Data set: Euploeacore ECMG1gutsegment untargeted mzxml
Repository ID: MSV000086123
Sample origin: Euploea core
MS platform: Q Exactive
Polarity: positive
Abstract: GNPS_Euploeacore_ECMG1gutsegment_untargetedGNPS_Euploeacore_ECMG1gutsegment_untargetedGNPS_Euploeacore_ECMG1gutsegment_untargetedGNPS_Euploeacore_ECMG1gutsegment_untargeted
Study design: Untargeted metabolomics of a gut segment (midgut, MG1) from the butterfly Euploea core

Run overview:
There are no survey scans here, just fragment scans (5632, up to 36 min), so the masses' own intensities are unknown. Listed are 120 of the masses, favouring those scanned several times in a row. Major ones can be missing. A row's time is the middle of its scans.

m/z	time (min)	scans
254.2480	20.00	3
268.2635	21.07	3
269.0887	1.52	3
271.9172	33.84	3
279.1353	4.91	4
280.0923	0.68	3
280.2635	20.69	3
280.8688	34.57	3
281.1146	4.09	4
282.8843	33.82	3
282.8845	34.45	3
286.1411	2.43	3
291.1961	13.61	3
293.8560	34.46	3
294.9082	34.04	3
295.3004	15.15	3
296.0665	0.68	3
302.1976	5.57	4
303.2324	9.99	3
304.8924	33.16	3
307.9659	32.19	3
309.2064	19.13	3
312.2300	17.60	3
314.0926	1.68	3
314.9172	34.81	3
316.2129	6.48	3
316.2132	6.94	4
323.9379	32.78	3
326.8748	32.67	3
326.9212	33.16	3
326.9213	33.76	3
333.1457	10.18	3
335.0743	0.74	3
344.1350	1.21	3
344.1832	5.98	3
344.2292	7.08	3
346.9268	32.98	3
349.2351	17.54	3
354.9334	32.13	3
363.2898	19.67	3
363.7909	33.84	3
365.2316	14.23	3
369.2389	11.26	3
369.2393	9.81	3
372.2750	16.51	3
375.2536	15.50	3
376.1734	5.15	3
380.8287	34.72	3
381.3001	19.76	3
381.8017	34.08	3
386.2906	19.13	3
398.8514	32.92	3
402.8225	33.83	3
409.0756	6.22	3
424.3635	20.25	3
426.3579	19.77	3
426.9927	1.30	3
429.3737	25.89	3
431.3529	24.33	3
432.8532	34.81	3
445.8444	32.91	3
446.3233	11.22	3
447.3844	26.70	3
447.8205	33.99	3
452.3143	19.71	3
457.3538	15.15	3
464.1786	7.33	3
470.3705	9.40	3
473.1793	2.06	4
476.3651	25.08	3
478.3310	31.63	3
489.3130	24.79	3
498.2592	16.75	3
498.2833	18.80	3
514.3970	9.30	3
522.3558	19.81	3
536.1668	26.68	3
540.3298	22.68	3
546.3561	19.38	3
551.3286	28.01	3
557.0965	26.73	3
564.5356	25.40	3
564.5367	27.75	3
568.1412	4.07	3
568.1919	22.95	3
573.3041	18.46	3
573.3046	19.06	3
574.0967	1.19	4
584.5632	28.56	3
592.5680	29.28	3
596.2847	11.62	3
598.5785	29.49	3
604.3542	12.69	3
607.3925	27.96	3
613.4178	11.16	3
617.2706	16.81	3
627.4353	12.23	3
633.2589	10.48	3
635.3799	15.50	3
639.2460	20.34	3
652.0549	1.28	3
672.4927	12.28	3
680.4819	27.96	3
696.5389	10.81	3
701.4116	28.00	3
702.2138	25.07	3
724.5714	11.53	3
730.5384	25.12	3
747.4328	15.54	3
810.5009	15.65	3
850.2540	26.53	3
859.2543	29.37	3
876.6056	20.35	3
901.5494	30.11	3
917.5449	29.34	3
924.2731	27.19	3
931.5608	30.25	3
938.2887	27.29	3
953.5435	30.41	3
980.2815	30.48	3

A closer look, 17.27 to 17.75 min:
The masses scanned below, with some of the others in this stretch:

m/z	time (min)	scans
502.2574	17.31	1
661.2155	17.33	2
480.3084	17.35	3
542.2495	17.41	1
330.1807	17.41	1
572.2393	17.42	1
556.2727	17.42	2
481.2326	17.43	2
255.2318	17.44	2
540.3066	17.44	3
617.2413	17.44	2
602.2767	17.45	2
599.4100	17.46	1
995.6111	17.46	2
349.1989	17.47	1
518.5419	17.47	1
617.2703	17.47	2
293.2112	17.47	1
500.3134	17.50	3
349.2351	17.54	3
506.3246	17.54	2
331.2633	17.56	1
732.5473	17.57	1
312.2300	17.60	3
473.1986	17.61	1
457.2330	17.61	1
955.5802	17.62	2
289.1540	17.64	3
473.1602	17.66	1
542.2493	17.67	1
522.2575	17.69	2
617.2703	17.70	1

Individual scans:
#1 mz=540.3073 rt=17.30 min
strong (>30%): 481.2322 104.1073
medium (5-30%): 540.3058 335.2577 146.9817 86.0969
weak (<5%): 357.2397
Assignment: Ion C26H48NNaO7P+, likely [M+Na]+ of C26H48NO7P; structure open. (p = 0.99).
Peak formulas, by exact mass:
  86.0969: C5H12N+
  104.1073: C5H14NO+
  146.9817: C2H5NaO4P+
  481.2322: C23H39NaO7P+ loss of C3H9N
  540.3058: C26H48NNaO7P+ (precursor)

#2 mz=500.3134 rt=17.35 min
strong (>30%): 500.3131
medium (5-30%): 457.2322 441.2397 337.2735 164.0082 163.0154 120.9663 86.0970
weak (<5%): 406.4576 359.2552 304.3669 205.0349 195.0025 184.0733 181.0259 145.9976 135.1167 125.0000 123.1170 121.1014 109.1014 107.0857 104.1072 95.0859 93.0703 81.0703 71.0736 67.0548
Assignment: A weak lead: LPC 18:3, C26H48NO7P, [M+H-H2O]+. (p = 0.61).
Peak formulas, by exact mass:
  86.0970: C5H12N+
  95.0859: C7H11+
  125.0000: C2H6O4P+
  163.0154: C5H8O4P+
  181.0259: C5H10O5P+
  184.0733: C5H15NO4P+
  337.2735: C21H37O3+
  441.2397: C23H38O6P+ loss of C3H9N
  500.3131: C26H47NO6P+ (precursor)

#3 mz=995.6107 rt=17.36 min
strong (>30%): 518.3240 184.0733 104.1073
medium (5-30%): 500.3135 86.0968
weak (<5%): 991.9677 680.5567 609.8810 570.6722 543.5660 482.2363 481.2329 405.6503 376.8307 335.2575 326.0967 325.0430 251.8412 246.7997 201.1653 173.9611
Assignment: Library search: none. No formula scored well. Small ions: 104.1073 C5H14NO+, 86.0968 C5H12N+.

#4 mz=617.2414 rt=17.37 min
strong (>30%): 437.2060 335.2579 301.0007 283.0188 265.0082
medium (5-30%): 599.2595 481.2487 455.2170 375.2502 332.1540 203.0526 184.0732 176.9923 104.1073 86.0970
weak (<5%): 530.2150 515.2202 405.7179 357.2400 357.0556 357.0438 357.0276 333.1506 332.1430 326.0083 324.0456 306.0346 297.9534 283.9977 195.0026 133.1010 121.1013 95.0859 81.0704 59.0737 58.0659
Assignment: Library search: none. No formula scored well. Small ions: 104.1073 C5H14NO+, 86.0970 C5H12N+.

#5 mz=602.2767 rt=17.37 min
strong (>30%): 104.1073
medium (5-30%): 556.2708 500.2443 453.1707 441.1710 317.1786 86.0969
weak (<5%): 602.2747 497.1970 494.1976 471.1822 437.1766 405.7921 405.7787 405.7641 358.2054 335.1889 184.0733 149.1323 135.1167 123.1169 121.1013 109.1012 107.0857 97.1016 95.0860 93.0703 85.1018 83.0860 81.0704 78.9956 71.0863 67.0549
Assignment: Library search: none. Formula candidates: C35H40NO8+ 0.37. Neutral losses: CH2O2 to 556.2708. Small ions: 104.1073 C5H14NO+, 86.0969 C5H12N+.

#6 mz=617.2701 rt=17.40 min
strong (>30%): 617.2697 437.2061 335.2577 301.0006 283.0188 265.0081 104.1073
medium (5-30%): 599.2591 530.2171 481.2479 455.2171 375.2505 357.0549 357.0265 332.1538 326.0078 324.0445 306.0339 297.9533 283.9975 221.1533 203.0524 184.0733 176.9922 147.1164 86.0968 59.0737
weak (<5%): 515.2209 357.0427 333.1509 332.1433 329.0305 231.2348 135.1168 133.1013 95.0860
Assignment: Probably LPI 18:3, C27H47O12P, as [M+Na]+. (p = 0.76).
Peak formulas, by exact mass:
  95.0860: C7H11+
  133.1013: C10H13+
  135.1168: C10H15+
  147.1164: C11H15+
  176.9922: C3H7NaO5P+
  203.0524: C6H12NaO6+
  221.1533: C14H21O2+
  265.0081: C6H11NaO8P+
  283.0188: C6H13NaO9P+
  333.1509: C13H26NaO8+
  357.0549: C9H19NaO11P+
  375.2505: C21H36NaO4+
  437.2061: C21H35NaO6P+
  455.2171: C21H37NaO7P+
  515.2209: C19H41NaO12P+
  599.2591: C27H45NaO11P+ loss of H2O
  617.2697: C27H47NaO12P+ (precursor)

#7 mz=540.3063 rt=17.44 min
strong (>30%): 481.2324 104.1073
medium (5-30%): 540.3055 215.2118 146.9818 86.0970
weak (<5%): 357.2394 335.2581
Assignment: Ion C26H48NNaO7P+, likely [M+Na]+ of C26H48NO7P; structure open. (p = 0.97). Likely class: Glycerophospholipids.
Peak formulas, by exact mass:
  86.0970: C5H12N+
  104.1073: C5H14NO+
  146.9818: C2H5NaO4P+
  335.2581: C21H35O3+
  481.2324: C23H39NaO7P+ loss of C3H9N
  540.3055: C26H48NNaO7P+ (precursor)

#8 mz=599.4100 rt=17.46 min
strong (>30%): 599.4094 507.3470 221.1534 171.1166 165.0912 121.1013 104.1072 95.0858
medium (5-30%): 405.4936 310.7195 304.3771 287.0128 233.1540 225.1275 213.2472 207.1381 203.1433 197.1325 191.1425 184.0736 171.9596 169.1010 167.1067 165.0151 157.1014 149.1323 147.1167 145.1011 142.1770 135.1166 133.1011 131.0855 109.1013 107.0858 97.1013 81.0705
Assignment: Tentative composition C40H55O4+. The call may need more than this one scan. (p = 0.58).
Peak formulas, by exact mass:
  81.0705: C6H9+
  95.0858: C7H11+
  97.1013: C7H13+
  107.0858: C8H11+
  109.1013: C8H13+
  121.1013: C9H13+
  131.0855: C10H11+
  133.1011: C10H13+
  135.1166: C10H15+
  145.1011: C11H13+
  147.1167: C11H15+
  149.1323: C11H17+
  157.1014: C12H13+
  165.0912: C10H13O2+
  167.1067: C10H15O2+
  169.1010: C13H13+
  171.1166: C13H15+
  191.1425: C13H19O+
  197.1325: C15H17+
  203.1433: C14H19O+
  207.1381: C13H19O2+
  221.1534: C14H21O2+
  225.1275: C16H17O+
  233.1540: C15H21O2+
  507.3470: C33H47O4+ loss of C7H8
  599.4094: C40H55O4+ (precursor)

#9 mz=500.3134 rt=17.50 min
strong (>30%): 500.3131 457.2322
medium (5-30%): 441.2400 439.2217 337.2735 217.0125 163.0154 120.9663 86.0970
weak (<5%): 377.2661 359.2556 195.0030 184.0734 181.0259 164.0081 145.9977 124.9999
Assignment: Tentative composition C26H47NO6P+. A better scan would help confirm this.

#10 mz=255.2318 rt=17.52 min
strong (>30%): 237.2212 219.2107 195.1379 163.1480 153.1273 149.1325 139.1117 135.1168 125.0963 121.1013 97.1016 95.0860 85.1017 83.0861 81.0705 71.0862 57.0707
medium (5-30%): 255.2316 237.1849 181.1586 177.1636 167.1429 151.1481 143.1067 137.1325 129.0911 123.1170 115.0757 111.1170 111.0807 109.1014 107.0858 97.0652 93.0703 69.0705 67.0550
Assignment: Ion formula C16H31O2+; adduct and structure open. (p = 1.00).
Peak formulas, by exact mass:
  57.0707: C4H9+
  67.0550: C5H7+
  69.0705: C5H9+
  71.0862: C5H11+
  81.0705: C6H9+
  83.0861: C6H11+
  85.1017: C6H13+
  93.0703: C7H9+
  95.0860: C7H11+
  97.0652: C6H9O+
  97.1016: C7H13+
  107.0858: C8H11+
  109.1014: C8H13+
  111.0807: C7H11O+
  111.1170: C8H15+
  115.0757: C6H11O2+
  121.1013: C9H13+
  123.1170: C9H15+
  125.0963: C8H13O+
  129.0911: C7H13O2+
  135.1168: C10H15+
  137.1325: C10H17+
  139.1117: C9H15O+
  143.1067: C8H15O2+
  151.1481: C11H19+
  153.1273: C10H17O+
  167.1429: C11H19O+ loss of C5H12O
  177.1636: C13H21+
  181.1586: C12H21O+ loss of C4H10O
  219.2107: C16H27+ loss of 2 H2O
  237.2212: C16H29O+ loss of H2O
  255.2316: C16H31O2+ (precursor)

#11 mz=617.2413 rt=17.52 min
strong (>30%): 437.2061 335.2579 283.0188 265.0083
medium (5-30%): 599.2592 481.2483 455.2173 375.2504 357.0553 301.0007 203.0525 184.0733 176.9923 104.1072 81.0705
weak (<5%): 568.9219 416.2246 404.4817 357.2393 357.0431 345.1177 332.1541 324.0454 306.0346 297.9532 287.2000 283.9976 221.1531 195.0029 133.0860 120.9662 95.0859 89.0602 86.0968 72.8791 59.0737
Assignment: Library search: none. No formula scored well. Small ions: 104.1072 C5H14NO+, 81.0705 C6H9+.

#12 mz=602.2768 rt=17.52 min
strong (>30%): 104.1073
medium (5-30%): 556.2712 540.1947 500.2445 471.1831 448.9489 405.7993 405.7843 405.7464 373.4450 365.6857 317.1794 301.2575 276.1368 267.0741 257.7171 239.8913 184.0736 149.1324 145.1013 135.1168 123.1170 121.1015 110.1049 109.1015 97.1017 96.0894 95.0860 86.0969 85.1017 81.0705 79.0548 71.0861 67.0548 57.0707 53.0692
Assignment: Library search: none. Formula candidates: C35H40NO8+ 0.34. Neutral losses: CH2O2 to 556.2712. Small ions: 149.1324 C11H17+, 145.1013 C11H13+, 135.1168 C10H15+, 123.1170 C9H15+, 121.1015 C9H13+, 109.1015 C8H13+, 104.1073 C5H14NO+, 97.1017 C7H13+, 95.0860 C7H11+, 86.0969 C5H12N+, 85.1017 C6H13+, 81.0705 C6H9+, 79.0548 C6H7+, 71.0861 C5H11+, 67.0548 C5H7+, 57.0707 C4H9+.

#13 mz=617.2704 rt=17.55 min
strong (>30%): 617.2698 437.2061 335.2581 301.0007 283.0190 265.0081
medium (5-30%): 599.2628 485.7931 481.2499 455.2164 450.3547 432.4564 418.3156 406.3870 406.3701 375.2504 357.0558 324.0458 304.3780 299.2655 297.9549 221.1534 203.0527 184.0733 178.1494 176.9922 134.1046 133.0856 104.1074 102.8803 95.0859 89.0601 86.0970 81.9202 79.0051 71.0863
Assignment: Probably LPI 18:3, C27H47O12P, as [M+Na]+. (p = 0.76).
Peak formulas, by exact mass:
  71.0863: C5H11+
  89.0601: C4H9O2+
  95.0859: C7H11+
  133.0856: C6H13O3+
  176.9922: C3H7NaO5P+
  203.0527: C6H12NaO6+
  221.1534: C14H21O2+
  265.0081: C6H11NaO8P+
  283.0190: C6H13NaO9P+
  335.2581: C21H35O3+
  357.0558: C9H19NaO11P+
  375.2504: C21H36NaO4+
  437.2061: C21H35NaO6P+
  455.2164: C21H37NaO7P+
  599.2628: C27H45NaO11P+ loss of H2O
  617.2698: C27H47NaO12P+ (precursor)

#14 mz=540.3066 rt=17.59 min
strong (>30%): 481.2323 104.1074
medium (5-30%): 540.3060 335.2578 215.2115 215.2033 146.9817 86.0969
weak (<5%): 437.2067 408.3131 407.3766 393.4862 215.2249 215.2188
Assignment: Ion C26H48NNaO7P+, likely [M+Na]+ of C26H48NO7P; structure open. (p = 0.95).
Peak formulas, by exact mass:
  86.0969: C5H12N+
  104.1074: C5H14NO+
  146.9817: C2H5NaO4P+
  481.2323: C23H39NaO7P+ loss of C3H9N
  540.3060: C26H48NNaO7P+ (precursor)

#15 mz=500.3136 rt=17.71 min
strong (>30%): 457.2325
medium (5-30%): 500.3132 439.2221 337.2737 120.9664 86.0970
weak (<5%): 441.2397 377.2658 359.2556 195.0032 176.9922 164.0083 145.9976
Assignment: Ion formula C26H47NO6P+; adduct and structure open. This ion alone may not settle the call. Much of the strong signal is not assigned to this ion.

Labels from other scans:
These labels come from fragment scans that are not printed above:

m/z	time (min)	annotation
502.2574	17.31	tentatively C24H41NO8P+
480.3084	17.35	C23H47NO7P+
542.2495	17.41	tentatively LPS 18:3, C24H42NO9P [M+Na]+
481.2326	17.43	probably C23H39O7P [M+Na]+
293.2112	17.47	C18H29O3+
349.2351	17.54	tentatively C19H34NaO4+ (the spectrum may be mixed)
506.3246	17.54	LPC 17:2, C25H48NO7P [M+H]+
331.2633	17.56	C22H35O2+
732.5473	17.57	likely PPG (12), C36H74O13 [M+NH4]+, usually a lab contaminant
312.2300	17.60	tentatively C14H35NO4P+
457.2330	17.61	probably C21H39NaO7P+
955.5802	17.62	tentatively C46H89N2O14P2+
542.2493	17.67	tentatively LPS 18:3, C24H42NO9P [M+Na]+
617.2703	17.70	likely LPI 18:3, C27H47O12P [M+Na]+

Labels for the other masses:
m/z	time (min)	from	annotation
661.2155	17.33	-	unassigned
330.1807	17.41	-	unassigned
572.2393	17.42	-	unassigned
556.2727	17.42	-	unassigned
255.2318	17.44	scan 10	C16H31O2+
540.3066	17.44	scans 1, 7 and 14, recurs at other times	probably C26H48NO7P [M+Na]+ (perhaps background, or a peak's tail)
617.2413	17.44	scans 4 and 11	unassigned
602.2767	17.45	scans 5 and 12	unassigned
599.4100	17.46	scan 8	tentatively C40H55O4+
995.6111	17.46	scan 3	unassigned
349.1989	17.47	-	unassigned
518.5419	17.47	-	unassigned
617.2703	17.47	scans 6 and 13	likely LPI 18:3, C27H47O12P [M+Na]+
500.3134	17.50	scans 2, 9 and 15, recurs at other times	tentatively LPC 18:3, C26H48NO7P [M+H-H2O]+ (perhaps background, or a peak's tail)
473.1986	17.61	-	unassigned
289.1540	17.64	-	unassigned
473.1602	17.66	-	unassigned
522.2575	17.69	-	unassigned